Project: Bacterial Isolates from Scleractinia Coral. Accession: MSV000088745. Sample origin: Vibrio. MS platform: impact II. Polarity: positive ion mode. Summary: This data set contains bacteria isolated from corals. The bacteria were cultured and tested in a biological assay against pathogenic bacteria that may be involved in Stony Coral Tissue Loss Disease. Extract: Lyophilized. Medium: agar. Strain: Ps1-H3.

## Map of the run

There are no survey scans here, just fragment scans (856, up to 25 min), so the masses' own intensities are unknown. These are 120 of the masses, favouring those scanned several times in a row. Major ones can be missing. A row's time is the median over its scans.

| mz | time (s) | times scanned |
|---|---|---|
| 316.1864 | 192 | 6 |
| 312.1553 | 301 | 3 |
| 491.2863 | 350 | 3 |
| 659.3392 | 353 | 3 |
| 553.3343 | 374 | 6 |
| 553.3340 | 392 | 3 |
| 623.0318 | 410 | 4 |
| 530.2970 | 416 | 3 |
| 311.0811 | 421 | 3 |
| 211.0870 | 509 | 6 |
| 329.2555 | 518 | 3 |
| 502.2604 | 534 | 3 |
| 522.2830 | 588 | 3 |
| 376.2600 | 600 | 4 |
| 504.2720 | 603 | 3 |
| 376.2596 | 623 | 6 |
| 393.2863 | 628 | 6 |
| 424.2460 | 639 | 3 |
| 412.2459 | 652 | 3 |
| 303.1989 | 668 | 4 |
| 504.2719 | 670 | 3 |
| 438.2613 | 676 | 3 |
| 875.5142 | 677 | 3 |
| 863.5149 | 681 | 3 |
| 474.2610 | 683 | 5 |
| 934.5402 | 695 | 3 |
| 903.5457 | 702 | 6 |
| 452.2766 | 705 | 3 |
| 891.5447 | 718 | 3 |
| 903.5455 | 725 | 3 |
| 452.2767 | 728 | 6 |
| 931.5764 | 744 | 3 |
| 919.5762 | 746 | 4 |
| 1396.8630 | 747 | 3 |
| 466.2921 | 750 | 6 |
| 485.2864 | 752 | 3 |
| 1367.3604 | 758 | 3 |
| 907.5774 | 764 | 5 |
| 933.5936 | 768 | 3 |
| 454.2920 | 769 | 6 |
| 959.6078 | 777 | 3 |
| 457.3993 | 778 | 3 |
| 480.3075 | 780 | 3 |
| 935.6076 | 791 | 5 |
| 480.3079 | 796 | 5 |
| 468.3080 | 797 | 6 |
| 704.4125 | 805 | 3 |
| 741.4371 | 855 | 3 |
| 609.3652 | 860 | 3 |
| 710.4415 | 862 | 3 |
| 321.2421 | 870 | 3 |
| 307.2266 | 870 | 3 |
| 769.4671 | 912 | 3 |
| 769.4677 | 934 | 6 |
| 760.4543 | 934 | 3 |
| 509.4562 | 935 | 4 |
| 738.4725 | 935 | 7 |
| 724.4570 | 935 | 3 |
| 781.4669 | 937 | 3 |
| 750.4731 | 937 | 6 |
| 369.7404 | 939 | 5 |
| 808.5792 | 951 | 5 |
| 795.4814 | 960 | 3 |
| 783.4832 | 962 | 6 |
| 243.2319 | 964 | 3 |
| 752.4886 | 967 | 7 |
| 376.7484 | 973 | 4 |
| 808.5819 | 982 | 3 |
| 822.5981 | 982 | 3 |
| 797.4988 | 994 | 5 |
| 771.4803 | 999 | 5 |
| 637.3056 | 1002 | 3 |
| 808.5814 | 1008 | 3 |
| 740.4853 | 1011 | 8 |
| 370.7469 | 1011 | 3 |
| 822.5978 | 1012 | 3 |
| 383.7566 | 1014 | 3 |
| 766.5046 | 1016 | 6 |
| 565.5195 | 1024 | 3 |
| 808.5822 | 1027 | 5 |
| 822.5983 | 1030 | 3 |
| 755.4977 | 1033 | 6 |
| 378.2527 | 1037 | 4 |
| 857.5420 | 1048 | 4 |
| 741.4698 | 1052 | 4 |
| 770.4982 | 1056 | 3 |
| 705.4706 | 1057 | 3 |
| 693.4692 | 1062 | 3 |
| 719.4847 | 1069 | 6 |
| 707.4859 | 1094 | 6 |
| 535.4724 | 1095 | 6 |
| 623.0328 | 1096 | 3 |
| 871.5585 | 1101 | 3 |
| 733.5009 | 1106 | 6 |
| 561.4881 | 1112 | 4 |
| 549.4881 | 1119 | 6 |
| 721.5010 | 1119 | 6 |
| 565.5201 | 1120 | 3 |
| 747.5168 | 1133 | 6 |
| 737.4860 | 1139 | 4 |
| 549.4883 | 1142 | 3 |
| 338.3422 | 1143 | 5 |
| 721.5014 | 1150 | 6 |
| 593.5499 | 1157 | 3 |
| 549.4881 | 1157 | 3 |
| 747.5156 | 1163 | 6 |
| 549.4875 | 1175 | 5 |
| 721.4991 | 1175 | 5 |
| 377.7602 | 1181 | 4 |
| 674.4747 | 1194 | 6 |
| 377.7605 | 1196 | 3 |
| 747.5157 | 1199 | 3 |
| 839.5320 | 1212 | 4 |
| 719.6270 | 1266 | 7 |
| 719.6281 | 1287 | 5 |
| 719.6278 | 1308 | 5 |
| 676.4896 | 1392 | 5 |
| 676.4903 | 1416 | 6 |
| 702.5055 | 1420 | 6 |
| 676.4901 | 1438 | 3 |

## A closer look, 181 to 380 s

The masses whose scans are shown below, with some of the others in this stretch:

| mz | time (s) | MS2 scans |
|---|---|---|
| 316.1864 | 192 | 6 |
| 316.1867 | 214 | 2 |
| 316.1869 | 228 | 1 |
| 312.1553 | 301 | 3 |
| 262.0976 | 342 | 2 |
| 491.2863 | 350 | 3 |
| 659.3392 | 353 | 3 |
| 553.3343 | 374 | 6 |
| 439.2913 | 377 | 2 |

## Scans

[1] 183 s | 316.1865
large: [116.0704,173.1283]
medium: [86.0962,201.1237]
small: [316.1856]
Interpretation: Assigned ions: 201.1237 C9H17N2O3+, 173.1283 C8H17N2O2+, 116.0704 C5H10NO2+, 86.0962 C5H12N+. Ion C14H26N3O5+, likely [M+H]+ of C14H25N3O5; structure open. Confidence 0.99. Likely class: Carboxylic acids and derivatives.
Ranked candidates for C14H25N3O5 [M+H]+:
- 22% Ser-Ile-Pro, CCC(C)C(NC(=O)C(N)CO)C(=O)N1CCCC1C(=O)O
- 17% Ser-Leu-Pro, CC(C)CC(NC(=O)C(N)CO)C(=O)N1CCCC1C(=O)O
- 61% other

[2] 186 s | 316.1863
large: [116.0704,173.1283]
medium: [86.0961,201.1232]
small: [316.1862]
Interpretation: Ion C14H26N3O5+, likely [M+H]+ of C14H25N3O5; structure open. Confidence 0.99. Likely class: Carboxylic acids and derivatives.
Ranked candidates for C14H25N3O5 [M+H]+:
- 22% Ser-Ile-Pro, CCC(C)C(NC(=O)C(N)CO)C(=O)N1CCCC1C(=O)O
- 17% Ser-Leu-Pro, CC(C)CC(NC(=O)C(N)CO)C(=O)N1CCCC1C(=O)O
- 61% other

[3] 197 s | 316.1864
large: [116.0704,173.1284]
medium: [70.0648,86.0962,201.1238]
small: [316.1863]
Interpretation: Ion C14H26N3O5+, likely [M+H]+ of C14H25N3O5; structure open. Confidence 1.00. Likely class: Carboxylic acids and derivatives.
Ranked candidates for C14H25N3O5 [M+H]+:
- 22% Ser-Ile-Pro, CCC(C)C(NC(=O)C(N)CO)C(=O)N1CCCC1C(=O)O
- 17% Ser-Leu-Pro, CC(C)CC(NC(=O)C(N)CO)C(=O)N1CCCC1C(=O)O
- 61% other

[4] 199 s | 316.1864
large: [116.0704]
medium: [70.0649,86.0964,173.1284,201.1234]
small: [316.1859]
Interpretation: Assigned ions: 173.1284 C8H17N2O2+, 116.0704 C5H10NO2+, 86.0964 C5H12N+. Ion C14H26N3O5+, likely [M+H]+ of C14H25N3O5; structure open. Confidence 1.00. Likely class: Carboxylic acids and derivatives.
Ranked candidates for C14H25N3O5 [M+H]+:
- 22% Ser-Ile-Pro, CCC(C)C(NC(=O)C(N)CO)C(=O)N1CCCC1C(=O)O
- 17% Ser-Leu-Pro, CC(C)CC(NC(=O)C(N)CO)C(=O)N1CCCC1C(=O)O
- 61% other

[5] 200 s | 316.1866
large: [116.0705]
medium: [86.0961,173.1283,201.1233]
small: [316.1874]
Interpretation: Assigned product ions: 173.1283 C8H17N2O2+, 116.0705 C5H10NO2+, 86.0961 C5H12N+. Ion C14H26N3O5+, likely [M+H]+ of C14H25N3O5; structure open. Confidence 0.99. Likely class: Carboxylic acids and derivatives.
Ranked candidates for C14H25N3O5 [M+H]+:
- 22% Ser-Ile-Pro, CCC(C)C(NC(=O)C(N)CO)C(=O)N1CCCC1C(=O)O
- 17% Ser-Leu-Pro, CC(C)CC(NC(=O)C(N)CO)C(=O)N1CCCC1C(=O)O
- 61% other

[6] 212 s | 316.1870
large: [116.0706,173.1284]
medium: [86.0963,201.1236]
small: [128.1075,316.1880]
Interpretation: Ion C14H26N3O5+, likely [M+H]+ of C14H25N3O5; structure open. Confidence 1.00. Likely class: Carboxylic acids and derivatives.
Ranked candidates for C14H25N3O5 [M+H]+:
- 22% Ser-Ile-Pro, CCC(C)C(NC(=O)C(N)CO)C(=O)N1CCCC1C(=O)O
- 17% Ser-Leu-Pro, CC(C)CC(NC(=O)C(N)CO)C(=O)N1CCCC1C(=O)O
- 61% other

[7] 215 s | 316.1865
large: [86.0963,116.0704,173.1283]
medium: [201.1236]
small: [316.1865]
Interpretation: Peaks explained: 116.0704 C5H10NO2+, 86.0963 C5H12N+. Ion C14H26N3O5+, likely [M+H]+ of C14H25N3O5; structure open. Confidence 0.99. Likely class: Carboxylic acids and derivatives.
Ranked candidates for C14H25N3O5 [M+H]+:
- 22% Ser-Ile-Pro, CCC(C)C(NC(=O)C(N)CO)C(=O)N1CCCC1C(=O)O
- 17% Ser-Leu-Pro, CC(C)CC(NC(=O)C(N)CO)C(=O)N1CCCC1C(=O)O
- 61% other

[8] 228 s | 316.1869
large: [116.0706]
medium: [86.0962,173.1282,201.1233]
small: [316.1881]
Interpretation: Ion C14H26N3O5+, likely [M+H]+ of C14H25N3O5; structure open. Confidence 0.99. Likely class: Carboxylic acids and derivatives.
Ranked candidates for C14H25N3O5 [M+H]+:
- 22% Ser-Ile-Pro, CCC(C)C(NC(=O)C(N)CO)C(=O)N1CCCC1C(=O)O
- 17% Ser-Leu-Pro, CC(C)CC(NC(=O)C(N)CO)C(=O)N1CCCC1C(=O)O
- 61% other

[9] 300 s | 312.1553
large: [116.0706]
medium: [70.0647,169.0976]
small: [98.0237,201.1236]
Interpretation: Fragments: 201.1236 C9H17N2O3+, 169.0976 C8H13N2O2+, 116.0706 C5H10NO2+, 98.0237 C4H4NO2+, 70.0647 C4H8N+. Best ion formula, uncertain: C14H22N3O5+. Confidence 0.85.

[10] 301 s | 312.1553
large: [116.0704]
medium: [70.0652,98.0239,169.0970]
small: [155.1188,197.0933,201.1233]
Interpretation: Ion C14H22N3O5+, likely [M+H]+ of C14H21N3O5; structure open. Confidence 0.73. Likely class: Carboxylic acids and derivatives.

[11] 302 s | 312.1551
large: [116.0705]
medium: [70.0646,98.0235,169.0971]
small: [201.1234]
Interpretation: Best ion formula, uncertain: C14H22N3O5+. Confidence 0.85.

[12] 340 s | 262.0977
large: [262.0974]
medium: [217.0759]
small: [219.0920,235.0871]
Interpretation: Losses from the precursor: HNCO to 219.0920, CH3NO to 217.0759. Assigned product ions: 235.0871 C15H11N2O+, 219.0920 C15H11N2+, 217.0759 C15H9N2+. Tentatively 10H-indolo[3,2-b]quinoline-11-carboxamide, NC(=O)c1c2ccccc2nc2c1[nH]c1ccccc12 (C16H11N3O, [M+H]+). Confidence 0.64.
Ranked candidates for C16H11N3O [M+H]+:
- 64% 10H-indolo[3,2-b]quinoline-11-carboxamide, NC(=O)c1c2ccccc2nc2c1[nH]c1ccccc12
- 36% other

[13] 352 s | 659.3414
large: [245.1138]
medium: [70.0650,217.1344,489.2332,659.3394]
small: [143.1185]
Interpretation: [M+H]+ of C32H46N6O9; probably CC(NC(=O)C(N)C(C)C)C(=O)N1CCCC1C(=O)NC(Cc1ccccc1)C(=O)N1CCCC1C(=O)NC(CCC(=O)O)C(=O)O or a near isomer. Confidence 0.72. Likely class: Carboxylic acids and derivatives.

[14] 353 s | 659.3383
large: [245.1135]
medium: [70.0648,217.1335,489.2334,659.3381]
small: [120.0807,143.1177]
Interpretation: Assigned product ions: 217.1335 C13H17N2O+, 70.0648 C4H8N+. [M+H]+ of C32H46N6O9; probably CC(NC(=O)C(N)C(C)C)C(=O)N1CCCC1C(=O)NC(Cc1ccccc1)C(=O)N1CCCC1C(=O)NC(CCC(=O)O)C(=O)O or a near isomer. Confidence 0.72. Likely class: Carboxylic acids and derivatives.

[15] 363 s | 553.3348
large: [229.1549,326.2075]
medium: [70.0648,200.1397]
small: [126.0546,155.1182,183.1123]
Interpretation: Tentatively CCC(C)C(NC(=O)C(N)CC(N)=O)C(=O)N1CCCC1C(=O)N1CCCC1C(=O)NC(CC(C)C)C(=O)O or a related isomer (C26H44N6O7, [M+H]+). Confidence 0.52. Likely class: Polypeptides. A better scan would help confirm this.

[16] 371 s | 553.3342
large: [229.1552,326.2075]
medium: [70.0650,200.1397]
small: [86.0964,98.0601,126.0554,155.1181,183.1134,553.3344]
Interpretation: Tentatively CCC(C)C(NC(=O)C(N)CC(N)=O)C(=O)N1CCCC1C(=O)N1CCCC1C(=O)NC(CC(C)C)C(=O)O or a related isomer (C26H44N6O7, [M+H]+). Confidence 0.52. Likely class: Polypeptides. A better scan would help confirm this.

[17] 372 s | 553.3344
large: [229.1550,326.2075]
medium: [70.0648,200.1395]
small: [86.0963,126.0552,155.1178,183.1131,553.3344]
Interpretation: Tentatively CCC(C)C(NC(=O)C(N)CC(N)=O)C(=O)N1CCCC1C(=O)N1CCCC1C(=O)NC(CC(C)C)C(=O)O or a related isomer (C26H44N6O7, [M+H]+). Confidence 0.52. Likely class: Polypeptides. A better scan would help confirm this.

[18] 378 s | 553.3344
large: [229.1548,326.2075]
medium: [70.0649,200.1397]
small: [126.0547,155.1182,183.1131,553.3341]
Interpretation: Tentatively CCC(C)C(NC(=O)C(N)CC(N)=O)C(=O)N1CCCC1C(=O)N1CCCC1C(=O)NC(CC(C)C)C(=O)O or a related isomer (C26H44N6O7, [M+H]+). Confidence 0.52. Likely class: Polypeptides. A better scan would help confirm this.

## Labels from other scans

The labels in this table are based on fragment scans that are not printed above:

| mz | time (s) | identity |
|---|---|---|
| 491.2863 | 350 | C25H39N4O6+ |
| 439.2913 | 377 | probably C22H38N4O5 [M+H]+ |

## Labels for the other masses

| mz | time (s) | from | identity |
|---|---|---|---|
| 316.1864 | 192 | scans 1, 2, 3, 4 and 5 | probably C14H25N3O5 [M+H]+ |
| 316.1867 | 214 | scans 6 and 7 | probably C14H25N3O5 [M+H]+ |
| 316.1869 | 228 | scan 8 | probably C14H25N3O5 [M+H]+ |
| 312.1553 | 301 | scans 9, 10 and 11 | probably C14H21N3O5 [M+H]+ |
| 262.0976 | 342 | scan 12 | tentatively 10H-indolo[3,2-b]quinoline-11-carboxamide, C16H11N3O [M+H]+ |
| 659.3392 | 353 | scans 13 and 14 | likely CC(NC(=O)C(N)C(C)C)C(=O)N1CCCC1C(=O)NC(Cc1ccccc1)C(=O)N1CCCC1C(=O)NC(CCC(=O)O)C(=O)O or an isomer, C32H46N6O9 [M+H]+ |
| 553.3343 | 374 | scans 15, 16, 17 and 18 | tentatively CCC(C)C(NC(=O)C(N)CC(N)=O)C(=O)N1CCCC1C(=O)N1CCCC1C(=O)NC(CC(C)C)C(=O)O or an isomer, C26H44N6O7 [M+H]+ |